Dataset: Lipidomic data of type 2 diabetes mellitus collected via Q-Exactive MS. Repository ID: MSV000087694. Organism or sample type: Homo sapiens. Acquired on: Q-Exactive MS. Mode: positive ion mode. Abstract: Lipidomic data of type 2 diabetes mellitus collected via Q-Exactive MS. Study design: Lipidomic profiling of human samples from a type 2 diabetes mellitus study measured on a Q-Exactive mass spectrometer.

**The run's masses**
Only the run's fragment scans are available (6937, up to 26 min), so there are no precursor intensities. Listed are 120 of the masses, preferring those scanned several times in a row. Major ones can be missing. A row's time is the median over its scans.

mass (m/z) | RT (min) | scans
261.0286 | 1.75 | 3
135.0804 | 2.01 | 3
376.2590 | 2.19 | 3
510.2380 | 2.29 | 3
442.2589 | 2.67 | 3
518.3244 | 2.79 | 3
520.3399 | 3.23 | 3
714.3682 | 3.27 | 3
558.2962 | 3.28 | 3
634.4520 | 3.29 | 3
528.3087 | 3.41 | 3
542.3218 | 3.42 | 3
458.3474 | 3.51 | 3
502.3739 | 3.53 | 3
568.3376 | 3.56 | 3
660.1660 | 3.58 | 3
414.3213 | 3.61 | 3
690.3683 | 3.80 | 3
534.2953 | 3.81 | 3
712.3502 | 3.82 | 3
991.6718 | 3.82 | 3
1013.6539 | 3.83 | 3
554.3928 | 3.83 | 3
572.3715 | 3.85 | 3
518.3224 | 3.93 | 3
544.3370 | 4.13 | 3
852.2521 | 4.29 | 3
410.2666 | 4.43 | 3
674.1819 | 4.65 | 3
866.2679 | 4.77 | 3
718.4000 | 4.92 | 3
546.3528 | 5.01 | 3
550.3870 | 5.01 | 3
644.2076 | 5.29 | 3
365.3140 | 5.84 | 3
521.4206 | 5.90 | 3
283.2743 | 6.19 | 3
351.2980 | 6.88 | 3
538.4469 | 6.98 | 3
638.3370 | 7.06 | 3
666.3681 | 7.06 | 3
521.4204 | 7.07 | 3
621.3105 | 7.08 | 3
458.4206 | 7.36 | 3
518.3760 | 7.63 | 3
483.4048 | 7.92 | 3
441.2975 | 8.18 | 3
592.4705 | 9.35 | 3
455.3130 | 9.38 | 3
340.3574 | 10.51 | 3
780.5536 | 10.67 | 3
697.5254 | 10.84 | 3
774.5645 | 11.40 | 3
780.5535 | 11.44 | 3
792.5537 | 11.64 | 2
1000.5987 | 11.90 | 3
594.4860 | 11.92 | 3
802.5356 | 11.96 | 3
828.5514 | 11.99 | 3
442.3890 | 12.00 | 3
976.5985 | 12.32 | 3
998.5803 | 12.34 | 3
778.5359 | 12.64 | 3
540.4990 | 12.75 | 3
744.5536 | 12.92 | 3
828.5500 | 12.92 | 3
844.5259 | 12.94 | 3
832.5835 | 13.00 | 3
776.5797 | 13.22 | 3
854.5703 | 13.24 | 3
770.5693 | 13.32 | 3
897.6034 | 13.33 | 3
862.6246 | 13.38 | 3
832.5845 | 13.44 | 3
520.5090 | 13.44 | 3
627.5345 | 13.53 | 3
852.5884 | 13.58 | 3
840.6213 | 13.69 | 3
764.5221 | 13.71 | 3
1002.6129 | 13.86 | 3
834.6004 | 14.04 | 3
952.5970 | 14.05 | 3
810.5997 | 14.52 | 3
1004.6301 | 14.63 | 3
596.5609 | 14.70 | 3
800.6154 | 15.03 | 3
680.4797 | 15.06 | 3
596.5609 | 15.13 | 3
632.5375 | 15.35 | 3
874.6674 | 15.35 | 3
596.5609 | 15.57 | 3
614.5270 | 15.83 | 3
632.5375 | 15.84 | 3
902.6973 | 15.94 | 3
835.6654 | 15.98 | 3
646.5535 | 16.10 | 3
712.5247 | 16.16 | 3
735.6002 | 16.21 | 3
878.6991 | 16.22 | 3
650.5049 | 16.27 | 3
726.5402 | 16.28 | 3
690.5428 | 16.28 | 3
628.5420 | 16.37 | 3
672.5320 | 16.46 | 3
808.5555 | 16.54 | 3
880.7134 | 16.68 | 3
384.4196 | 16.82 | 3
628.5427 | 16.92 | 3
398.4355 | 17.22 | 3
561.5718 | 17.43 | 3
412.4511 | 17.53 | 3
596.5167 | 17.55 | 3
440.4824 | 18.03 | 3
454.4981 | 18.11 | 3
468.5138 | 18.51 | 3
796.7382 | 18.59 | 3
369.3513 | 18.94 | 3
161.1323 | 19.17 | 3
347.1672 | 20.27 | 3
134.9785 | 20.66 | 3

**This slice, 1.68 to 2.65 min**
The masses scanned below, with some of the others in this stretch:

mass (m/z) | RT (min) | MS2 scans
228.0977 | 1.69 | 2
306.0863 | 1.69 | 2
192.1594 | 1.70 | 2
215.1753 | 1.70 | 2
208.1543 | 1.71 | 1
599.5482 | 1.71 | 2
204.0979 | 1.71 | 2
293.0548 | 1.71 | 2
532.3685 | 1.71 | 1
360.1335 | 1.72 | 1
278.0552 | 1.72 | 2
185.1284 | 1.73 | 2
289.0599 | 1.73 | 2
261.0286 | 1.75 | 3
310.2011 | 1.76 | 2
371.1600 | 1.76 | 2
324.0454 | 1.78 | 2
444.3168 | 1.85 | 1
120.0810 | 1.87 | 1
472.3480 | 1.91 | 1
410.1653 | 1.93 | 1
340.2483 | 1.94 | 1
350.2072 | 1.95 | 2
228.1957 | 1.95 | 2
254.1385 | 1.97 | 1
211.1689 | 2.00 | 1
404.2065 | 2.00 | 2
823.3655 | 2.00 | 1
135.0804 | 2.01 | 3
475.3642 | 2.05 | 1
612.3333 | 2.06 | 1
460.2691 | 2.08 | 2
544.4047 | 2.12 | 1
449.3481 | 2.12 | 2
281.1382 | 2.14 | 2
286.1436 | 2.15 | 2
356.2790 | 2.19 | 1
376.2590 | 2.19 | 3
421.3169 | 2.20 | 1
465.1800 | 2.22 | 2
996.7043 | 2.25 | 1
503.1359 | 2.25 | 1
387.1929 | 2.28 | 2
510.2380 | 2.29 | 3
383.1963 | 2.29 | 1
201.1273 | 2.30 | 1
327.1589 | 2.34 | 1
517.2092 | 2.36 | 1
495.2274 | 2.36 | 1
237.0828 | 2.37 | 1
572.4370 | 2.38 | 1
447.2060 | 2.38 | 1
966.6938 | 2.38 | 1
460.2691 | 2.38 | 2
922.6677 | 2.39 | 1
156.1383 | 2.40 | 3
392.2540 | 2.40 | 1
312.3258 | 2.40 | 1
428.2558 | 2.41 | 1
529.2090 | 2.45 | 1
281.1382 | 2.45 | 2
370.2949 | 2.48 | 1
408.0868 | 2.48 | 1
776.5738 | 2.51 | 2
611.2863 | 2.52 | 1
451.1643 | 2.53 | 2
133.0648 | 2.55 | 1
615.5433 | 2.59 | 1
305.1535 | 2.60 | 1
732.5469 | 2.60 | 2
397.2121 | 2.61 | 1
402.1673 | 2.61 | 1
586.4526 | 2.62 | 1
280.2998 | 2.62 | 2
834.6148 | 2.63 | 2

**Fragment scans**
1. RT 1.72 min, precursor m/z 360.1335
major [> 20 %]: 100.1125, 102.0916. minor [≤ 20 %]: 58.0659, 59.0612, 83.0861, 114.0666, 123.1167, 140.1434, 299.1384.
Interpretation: Low-mass fragments fit 140.1434 C9H18N+, 123.1167 C9H15+, 114.0666 C4H8N3O+, 102.0916 C5H12NO+, 100.1125 C6H14N+, 83.0861 C6H11+. No confident formula. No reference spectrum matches.

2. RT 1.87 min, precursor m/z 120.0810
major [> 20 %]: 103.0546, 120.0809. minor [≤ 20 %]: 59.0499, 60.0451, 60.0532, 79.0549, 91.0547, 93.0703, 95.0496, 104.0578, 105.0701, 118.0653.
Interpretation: Composition C8H10N+; not identified further. (p = 1.00).
Annotated peaks:
- m/z 120.0809 precursor
- m/z 103.0546 C8H7+ (NH3 lost)
- m/z 93.0703 C7H9+ (HCN lost)
- m/z 91.0547 C7H7+ (CH3N lost)
- m/z 79.0549 C6H7+ (C2H3N lost)

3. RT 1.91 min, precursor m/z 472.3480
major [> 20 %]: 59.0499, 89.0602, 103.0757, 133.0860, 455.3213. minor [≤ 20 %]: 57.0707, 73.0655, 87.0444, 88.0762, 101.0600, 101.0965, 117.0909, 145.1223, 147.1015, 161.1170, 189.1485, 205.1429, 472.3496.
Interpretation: Ion C22H50NO9+, likely [M+NH4]+ of C22H46O9; structure open. (p = 0.89). Class: Organooxygen compounds.
Annotated peaks:
- m/z 472.3496 precursor
- m/z 189.1485 C10H21O3+
- m/z 161.1170 C8H17O3+
- m/z 147.1015 C7H15O3+
- m/z 145.1223 C8H17O2+
- m/z 133.0860 C6H13O3+
- m/z 117.0909 C6H13O2+
- m/z 103.0757 C5H11O2+
- m/z 101.0965 C6H13O+
- m/z 101.0600 C5H9O2+
- m/z 89.0602 C4H9O2+
- m/z 87.0444 C4H7O2+
- m/z 73.0655 C4H9O+
- m/z 59.0499 C3H7O+
- m/z 57.0707 C4H9+

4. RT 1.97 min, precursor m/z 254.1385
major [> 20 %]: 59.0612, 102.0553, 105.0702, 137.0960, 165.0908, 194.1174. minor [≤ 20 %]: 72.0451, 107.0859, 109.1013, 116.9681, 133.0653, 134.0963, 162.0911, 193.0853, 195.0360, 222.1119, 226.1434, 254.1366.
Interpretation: Tentative composition C13H20NO4+. (p = 0.80).
Annotated peaks:
- m/z 254.1366 precursor
- m/z 194.1174 C11H16NO2+ (C2H4O2 lost)
- m/z 165.0908 C10H13O2+ (C3H7NO2 lost)
- m/z 162.0911 C10H12NO+ (C3H8O3 lost)
- m/z 137.0960 C9H13O+
- m/z 134.0963 C9H12N+
- m/z 133.0653 C9H9O+
- m/z 109.1013 C8H13+
- m/z 107.0859 C8H11+
- m/z 105.0702 C8H9+
- m/z 102.0553 C4H8NO2+
- m/z 72.0451 C3H6NO+

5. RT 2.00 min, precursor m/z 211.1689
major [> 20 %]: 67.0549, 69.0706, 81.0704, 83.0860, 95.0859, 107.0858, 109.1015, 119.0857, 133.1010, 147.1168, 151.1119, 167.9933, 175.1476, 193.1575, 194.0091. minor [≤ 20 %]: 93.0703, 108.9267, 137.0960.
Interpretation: Composition C13H23O2+; not identified further. (p = 1.00).
Annotated peaks:
- m/z 151.1119 C10H15O+ (C3H8O lost)
- m/z 147.1168 C11H15+
- m/z 137.0960 C9H13O+ (C4H10O lost)
- m/z 133.1010 C10H13+
- m/z 109.1015 C8H13+
- m/z 107.0858 C8H11+
- m/z 95.0859 C7H11+
- m/z 93.0703 C7H9+
- m/z 83.0860 C6H11+
- m/z 81.0704 C6H9+
- m/z 69.0706 C5H9+
- m/z 67.0549 C5H7+

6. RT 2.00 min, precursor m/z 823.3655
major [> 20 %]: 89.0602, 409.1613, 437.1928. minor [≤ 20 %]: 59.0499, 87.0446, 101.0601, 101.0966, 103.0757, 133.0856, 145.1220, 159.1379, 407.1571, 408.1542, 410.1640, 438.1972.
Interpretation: Low-mass fragments fit 103.0757 C5H11O2+, 101.0966 C6H13O+, 89.0602 C4H9O2+, 87.0446 C4H7O2+. No confident formula. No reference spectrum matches.

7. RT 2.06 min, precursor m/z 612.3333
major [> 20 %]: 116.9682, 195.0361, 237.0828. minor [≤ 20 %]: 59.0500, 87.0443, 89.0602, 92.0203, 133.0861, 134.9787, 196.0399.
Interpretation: Low-mass fragments fit 133.0861 C6H13O3+, 89.0602 C4H9O2+. No confident formula. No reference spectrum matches.

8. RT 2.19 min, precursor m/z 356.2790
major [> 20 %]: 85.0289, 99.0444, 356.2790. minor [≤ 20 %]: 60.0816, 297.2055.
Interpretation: Composition C20H38NO4+; not identified further. (p = 1.00).
Annotated peaks:
- m/z 356.2790 precursor
- m/z 99.0444 C5H7O2+
- m/z 85.0289 C4H5O2+
- m/z 60.0816 C3H10N+

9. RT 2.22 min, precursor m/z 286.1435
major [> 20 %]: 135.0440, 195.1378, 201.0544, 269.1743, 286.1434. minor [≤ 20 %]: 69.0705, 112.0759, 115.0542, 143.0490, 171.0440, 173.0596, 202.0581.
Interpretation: Composition C17H20NO3+; not identified further. (p = 1.00). Class: Benzodioxoles.
Annotated peaks:
- m/z 286.1434 precursor
- m/z 201.0544 C12H9O3+ (C5H11N lost)
- m/z 173.0596 C11H9O2+
- m/z 171.0440 C11H7O2+
- m/z 143.0490 C10H7O+
- m/z 135.0440 C8H7O2+
- m/z 115.0542 C9H7+
- m/z 112.0759 C6H10NO+
- m/z 69.0705 C5H9+

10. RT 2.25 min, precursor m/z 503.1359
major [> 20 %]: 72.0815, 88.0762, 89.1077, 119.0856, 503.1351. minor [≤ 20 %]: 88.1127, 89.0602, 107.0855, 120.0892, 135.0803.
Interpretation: Low-mass fragments fit 119.0856 C9H11+, 89.1077 C4H13N2+, 88.1127 C5H14N+, 88.0762 C4H10NO+, 72.0815 C4H10N+. Tentative formulas, best first: C16H27N2O16+ 0.25. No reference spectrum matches.

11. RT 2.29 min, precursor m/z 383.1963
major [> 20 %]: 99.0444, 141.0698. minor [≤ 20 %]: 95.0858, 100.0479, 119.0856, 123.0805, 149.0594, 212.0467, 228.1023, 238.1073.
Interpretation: Composition C22H27N2O4+; not identified further. (p = 0.98).
Annotated peaks:
- m/z 238.1073 C12H16NO4+
- m/z 228.1023 C14H14NO2+
- m/z 149.0594 C9H9O2+
- m/z 141.0698 C11H9+
- m/z 123.0805 C8H11O+
- m/z 119.0856 C9H11+
- m/z 99.0444 C5H7O2+
- m/z 95.0858 C7H11+

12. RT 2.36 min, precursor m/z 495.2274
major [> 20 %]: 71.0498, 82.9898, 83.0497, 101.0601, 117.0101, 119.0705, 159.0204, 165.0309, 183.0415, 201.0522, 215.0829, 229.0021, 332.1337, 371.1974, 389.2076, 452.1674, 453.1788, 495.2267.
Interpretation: Low-mass fragments fit 119.0705 C5H11O3+, 101.0601 C5H9O2+, 83.0497 C5H7O+, 71.0498 C4H7O+. No confident formula. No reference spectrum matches.

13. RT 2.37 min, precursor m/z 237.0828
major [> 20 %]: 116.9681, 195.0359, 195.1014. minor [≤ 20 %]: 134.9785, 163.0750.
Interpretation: Likely inorganic or metal-containing ion. (p = 0.73)

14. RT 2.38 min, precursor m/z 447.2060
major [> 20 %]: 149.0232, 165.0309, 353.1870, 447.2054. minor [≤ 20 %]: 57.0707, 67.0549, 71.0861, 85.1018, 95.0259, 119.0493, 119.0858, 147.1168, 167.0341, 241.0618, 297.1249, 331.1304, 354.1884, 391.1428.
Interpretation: Low-mass fragments fit 147.1168 C11H15+, 119.0858 C9H11+, 85.1018 C6H13+, 71.0861 C5H11+. No confident formula. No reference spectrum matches.

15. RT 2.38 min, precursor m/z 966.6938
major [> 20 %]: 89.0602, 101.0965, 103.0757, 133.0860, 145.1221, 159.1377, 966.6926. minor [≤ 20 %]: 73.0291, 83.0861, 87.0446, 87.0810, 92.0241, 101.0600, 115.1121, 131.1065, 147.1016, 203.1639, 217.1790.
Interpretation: Low-mass fragments fit 147.1016 C7H15O3+, 133.0860 C6H13O3+, 115.1121 C7H15O+, 103.0757 C5H11O2+, 101.0965 C6H13O+, 101.0600 C5H9O2+, 92.0241 C4H2N3+, 89.0602 C4H9O2+, 87.0810 C5H11O+, 87.0446 C4H7O2+, 83.0861 C6H11+, 73.0291 C3H5O2+. No confident formula. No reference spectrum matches.

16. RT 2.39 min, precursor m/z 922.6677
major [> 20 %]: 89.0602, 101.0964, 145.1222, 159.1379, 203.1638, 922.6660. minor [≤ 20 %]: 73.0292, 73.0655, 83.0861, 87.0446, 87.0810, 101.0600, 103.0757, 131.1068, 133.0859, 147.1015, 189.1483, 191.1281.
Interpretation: Tentative composition C45H96NO17+. (p = 0.58).
Annotated peaks:
- m/z 922.6660 precursor
- m/z 203.1638 C11H23O3+
- m/z 191.1281 C9H19O4+
- m/z 189.1483 C10H21O3+
- m/z 159.1379 C9H19O2+
- m/z 147.1015 C7H15O3+
- m/z 145.1222 C8H17O2+
- m/z 133.0859 C6H13O3+
- m/z 131.1068 C7H15O2+
- m/z 103.0757 C5H11O2+
- m/z 101.0964 C6H13O+
- m/z 101.0600 C5H9O2+
- m/z 89.0602 C4H9O2+
- m/z 87.0810 C5H11O+
- m/z 87.0446 C4H7O2+
- m/z 83.0861 C6H11+
- m/z 73.0655 C4H9O+
- m/z 73.0292 C3H5O2+

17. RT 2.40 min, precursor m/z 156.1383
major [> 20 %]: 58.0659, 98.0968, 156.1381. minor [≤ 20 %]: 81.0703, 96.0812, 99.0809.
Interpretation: [M+H]+ of C9H17NO; best candidate, uncertain: Triacetonamine, CC1(C)CC(=O)CC(C)(C)N1. (p = 0.66).
Candidates for C9H17NO [M+H]+, with the chance of each:
- Triacetonamine, CC1(C)CC(=O)CC(C)(C)N1: 66%
- other: 34%
Annotated peaks:
- m/z 156.1381 precursor
- m/z 99.0809 C6H11O+ (C3H7N lost)
- m/z 98.0968 C6H12N+ (C3H6O lost)
- m/z 96.0812 C6H10N+ (C3H8O lost)
- m/z 81.0703 C6H9+ (C3H9NO lost)
- m/z 58.0659 C3H8N+ (C6H10O lost)

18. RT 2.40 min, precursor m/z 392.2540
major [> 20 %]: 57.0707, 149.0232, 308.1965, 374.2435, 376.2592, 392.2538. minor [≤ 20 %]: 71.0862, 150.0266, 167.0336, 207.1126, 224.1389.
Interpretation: Ion C21H34N3O4+, likely [M+H]+ of C21H33N3O4; structure open. (p = 0.87).
Candidates for C21H33N3O4 [M+H]+, with the chance of each:
- CC(C)(C)C(=O)Nc1cc(NC(=O)C(C)(C)C)c(O)c(NC(=O)C(C)(C)C)c1 (in silico): 19%
- other: 81%
Annotated peaks:
- m/z 392.2538 precursor
- m/z 207.1126 C11H15N2O2+
- m/z 167.0336 C8H7O4+
- m/z 149.0232 C8H5O3+
- m/z 71.0862 C5H11+
- m/z 57.0707 C4H9+

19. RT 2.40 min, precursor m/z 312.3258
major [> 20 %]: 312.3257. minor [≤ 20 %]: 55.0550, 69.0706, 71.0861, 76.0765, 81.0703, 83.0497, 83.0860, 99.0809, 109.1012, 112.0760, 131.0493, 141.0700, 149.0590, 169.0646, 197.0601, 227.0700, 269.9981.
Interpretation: Tentative composition C20H42NO+. This scan alone may not settle the call.

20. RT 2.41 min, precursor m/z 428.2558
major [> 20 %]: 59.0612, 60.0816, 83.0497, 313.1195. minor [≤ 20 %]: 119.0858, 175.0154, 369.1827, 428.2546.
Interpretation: Mass differences fit C3H9N to 369.1827. Low-mass fragments fit 119.0858 C9H11+, 83.0497 C5H7O+. No confident formula. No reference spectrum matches.

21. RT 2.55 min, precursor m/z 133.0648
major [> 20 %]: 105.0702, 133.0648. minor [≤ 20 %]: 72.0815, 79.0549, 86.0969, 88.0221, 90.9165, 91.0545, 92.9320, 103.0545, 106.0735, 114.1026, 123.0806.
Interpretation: Composition C9H9O+; not identified further. (p = 1.00).
Annotated peaks:
- m/z 133.0648 precursor
- m/z 105.0702 C8H9+ (CO lost)
- m/z 103.0545 C8H7+ (CH2O lost)
- m/z 91.0545 C7H7+ (C2H2O lost)
- m/z 79.0549 C6H7+ (C3H2O lost)

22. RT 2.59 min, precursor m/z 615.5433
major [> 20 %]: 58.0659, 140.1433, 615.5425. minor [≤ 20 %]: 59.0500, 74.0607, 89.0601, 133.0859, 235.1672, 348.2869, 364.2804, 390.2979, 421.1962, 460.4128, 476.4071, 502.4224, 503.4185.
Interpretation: Low-mass fragments fit 140.1433 C9H18N+, 133.0859 C6H13O3+, 89.0601 C4H9O2+, 74.0607 C3H8NO+. No confident formula. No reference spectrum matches.

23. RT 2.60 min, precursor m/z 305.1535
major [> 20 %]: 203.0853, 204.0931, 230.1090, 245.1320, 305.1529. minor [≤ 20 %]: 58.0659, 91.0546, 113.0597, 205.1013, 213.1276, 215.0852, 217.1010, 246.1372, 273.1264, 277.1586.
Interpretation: Tentative composition C21H21O2+. (p = 0.80).
Candidates for C21H20O2 [M+H]+, with the chance of each:
- 3-[4-(4-cyclopropylphenyl)phenyl]hex-4-ynoic acid, CC#CC(CC(=O)O)c1ccc(-c2ccc(C3CC3)cc2)cc1: 14%
- C=CCC12CC(OC(C)=O)C(c3ccccc31)c1ccccc12: 3%
- other: 83%
Annotated peaks:
- m/z 305.1529 precursor
- m/z 277.1586 C20H21O+ (CO lost)
- m/z 230.1090 C18H14+•
- m/z 217.1010 C17H13+ (C4H8O2 lost)
- m/z 215.0852 C17H11+ (C4H10O2 lost)
- m/z 213.1276 C15H17O+ (C6H4O lost)
- m/z 205.1013 C16H13+
- m/z 204.0931 C16H12+•
- m/z 203.0853 C16H11+
- m/z 113.0597 C6H9O2+
- m/z 91.0546 C7H7+

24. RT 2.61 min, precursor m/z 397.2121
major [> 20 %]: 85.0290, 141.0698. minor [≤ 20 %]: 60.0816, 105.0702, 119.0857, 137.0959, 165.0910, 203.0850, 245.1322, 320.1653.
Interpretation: Ion C23H29N2O4+, likely [M+NH4]+ of C23H25NO4; structure open. (p = 0.91).
Annotated peaks:
- m/z 320.1653 C21H22NO2+ (C2H7NO2 lost)
- m/z 165.0910 C10H13O2+
- m/z 141.0698 C11H9+
- m/z 137.0959 C9H13O+
- m/z 119.0857 C9H11+
- m/z 105.0702 C8H9+
- m/z 85.0290 C4H5O2+
- m/z 60.0816 C3H10N+

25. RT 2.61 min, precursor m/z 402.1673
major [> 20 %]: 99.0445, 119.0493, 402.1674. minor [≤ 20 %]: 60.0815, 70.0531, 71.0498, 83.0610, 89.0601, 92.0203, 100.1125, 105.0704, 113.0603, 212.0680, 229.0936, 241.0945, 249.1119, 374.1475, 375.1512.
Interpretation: Appears at about the same time as scan 24, and the two masses fit one molecule, C23H25NO4, as [M+NH4]+ there and [M+Na]+ here. That would make the ion C23H25NNaO4+.
Annotated peaks:
- m/z 402.1674 precursor
- m/z 249.1119 C14H17O4+
- m/z 212.0680 C11H11NNaO2+
- m/z 119.0493 C8H7O+
- m/z 113.0603 C6H9O2+
- m/z 105.0704 C8H9+
- m/z 100.1125 C6H14N+
- m/z 99.0445 C5H7O2+
- m/z 71.0498 C4H7O+
- m/z 60.0815 C3H10N+

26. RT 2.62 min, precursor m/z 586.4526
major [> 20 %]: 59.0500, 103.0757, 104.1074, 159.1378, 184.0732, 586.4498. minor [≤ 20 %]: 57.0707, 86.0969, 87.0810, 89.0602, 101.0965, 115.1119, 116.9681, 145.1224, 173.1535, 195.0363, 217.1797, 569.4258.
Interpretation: Low-mass fragments fit 145.1224 C8H17O2+, 115.1119 C7H15O+, 104.1074 C5H14NO+, 103.0757 C5H11O2+, 101.0965 C6H13O+, 89.0602 C4H9O2+, 87.0810 C5H11O+, 86.0969 C5H12N+. No confident formula. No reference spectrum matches.

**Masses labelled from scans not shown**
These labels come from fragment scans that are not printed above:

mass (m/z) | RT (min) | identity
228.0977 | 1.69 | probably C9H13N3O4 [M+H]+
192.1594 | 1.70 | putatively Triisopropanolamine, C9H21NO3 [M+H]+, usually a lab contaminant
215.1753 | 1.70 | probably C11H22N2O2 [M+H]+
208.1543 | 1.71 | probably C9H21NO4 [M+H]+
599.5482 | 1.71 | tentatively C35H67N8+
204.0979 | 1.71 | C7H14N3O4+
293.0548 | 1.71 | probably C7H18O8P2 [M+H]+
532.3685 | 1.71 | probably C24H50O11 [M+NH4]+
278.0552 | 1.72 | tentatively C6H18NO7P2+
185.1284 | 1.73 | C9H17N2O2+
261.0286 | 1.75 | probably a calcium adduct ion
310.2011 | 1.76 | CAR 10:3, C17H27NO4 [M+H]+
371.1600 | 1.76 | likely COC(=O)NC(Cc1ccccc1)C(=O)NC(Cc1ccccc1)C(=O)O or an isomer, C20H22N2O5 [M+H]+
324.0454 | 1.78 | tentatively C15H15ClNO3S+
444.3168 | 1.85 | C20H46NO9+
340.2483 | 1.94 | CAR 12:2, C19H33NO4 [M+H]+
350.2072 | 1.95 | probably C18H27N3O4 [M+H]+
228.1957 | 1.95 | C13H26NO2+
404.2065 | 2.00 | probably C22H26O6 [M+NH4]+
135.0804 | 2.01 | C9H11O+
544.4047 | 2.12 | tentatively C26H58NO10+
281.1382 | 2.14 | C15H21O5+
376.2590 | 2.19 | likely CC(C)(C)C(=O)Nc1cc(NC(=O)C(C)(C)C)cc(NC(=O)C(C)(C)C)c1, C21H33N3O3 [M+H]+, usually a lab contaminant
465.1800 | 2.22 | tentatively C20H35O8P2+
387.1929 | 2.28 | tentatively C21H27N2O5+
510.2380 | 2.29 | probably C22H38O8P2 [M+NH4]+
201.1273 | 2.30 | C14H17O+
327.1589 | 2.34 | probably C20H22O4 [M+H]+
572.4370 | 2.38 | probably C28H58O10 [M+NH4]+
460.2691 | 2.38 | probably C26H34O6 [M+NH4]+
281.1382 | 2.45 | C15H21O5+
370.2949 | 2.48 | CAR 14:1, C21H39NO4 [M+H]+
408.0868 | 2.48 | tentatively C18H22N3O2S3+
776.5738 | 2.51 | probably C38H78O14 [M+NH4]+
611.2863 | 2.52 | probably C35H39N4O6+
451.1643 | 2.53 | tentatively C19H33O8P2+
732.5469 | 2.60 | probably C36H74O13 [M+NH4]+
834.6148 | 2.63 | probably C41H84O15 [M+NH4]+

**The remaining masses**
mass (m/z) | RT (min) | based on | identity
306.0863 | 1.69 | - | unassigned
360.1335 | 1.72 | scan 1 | unassigned
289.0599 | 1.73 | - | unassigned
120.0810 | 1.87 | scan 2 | C8H10N+
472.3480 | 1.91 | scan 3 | probably C22H46O9 [M+NH4]+
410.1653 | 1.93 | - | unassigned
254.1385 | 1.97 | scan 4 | tentatively C13H20NO4+
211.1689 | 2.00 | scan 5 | C13H23O2+
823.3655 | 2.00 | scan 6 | unassigned
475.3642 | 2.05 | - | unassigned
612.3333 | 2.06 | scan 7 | unassigned
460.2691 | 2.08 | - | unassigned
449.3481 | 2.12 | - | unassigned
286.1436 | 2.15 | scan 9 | C17H20NO3+
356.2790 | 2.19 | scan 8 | C20H38NO4+
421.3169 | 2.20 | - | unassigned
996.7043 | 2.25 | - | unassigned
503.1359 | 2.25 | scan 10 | unassigned
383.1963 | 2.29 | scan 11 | C22H27N2O4+
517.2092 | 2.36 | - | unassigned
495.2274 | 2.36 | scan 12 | unassigned
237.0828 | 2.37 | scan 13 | probably an inorganic or metal-containing ion
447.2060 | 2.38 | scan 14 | unassigned
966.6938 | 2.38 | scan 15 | unassigned
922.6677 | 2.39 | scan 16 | tentatively C45H96NO17+
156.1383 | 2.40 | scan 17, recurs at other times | tentatively Triacetonamine, C9H17NO [M+H]+, usually a lab contaminant (perhaps background, or a peak's tail)
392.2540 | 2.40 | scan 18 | probably C21H33N3O4 [M+H]+
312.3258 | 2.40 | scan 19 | tentatively C20H42NO+
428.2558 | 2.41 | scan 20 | unassigned
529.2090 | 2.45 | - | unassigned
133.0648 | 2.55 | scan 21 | C9H9O+
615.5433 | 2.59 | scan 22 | unassigned
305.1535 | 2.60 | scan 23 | tentatively C21H21O2+
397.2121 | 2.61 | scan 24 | probably C23H25NO4 [M+NH4]+
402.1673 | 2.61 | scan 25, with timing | probably [M+Na]+ of the molecule that gives 397.2121 (C23H25NO4)
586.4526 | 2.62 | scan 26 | unassigned
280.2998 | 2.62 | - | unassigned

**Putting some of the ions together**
- At 2.61 min, 2 masses probably come from one molecule, C23H25NO4: 397.2121 [M+NH4]+ and 402.1673 [M+Na]+.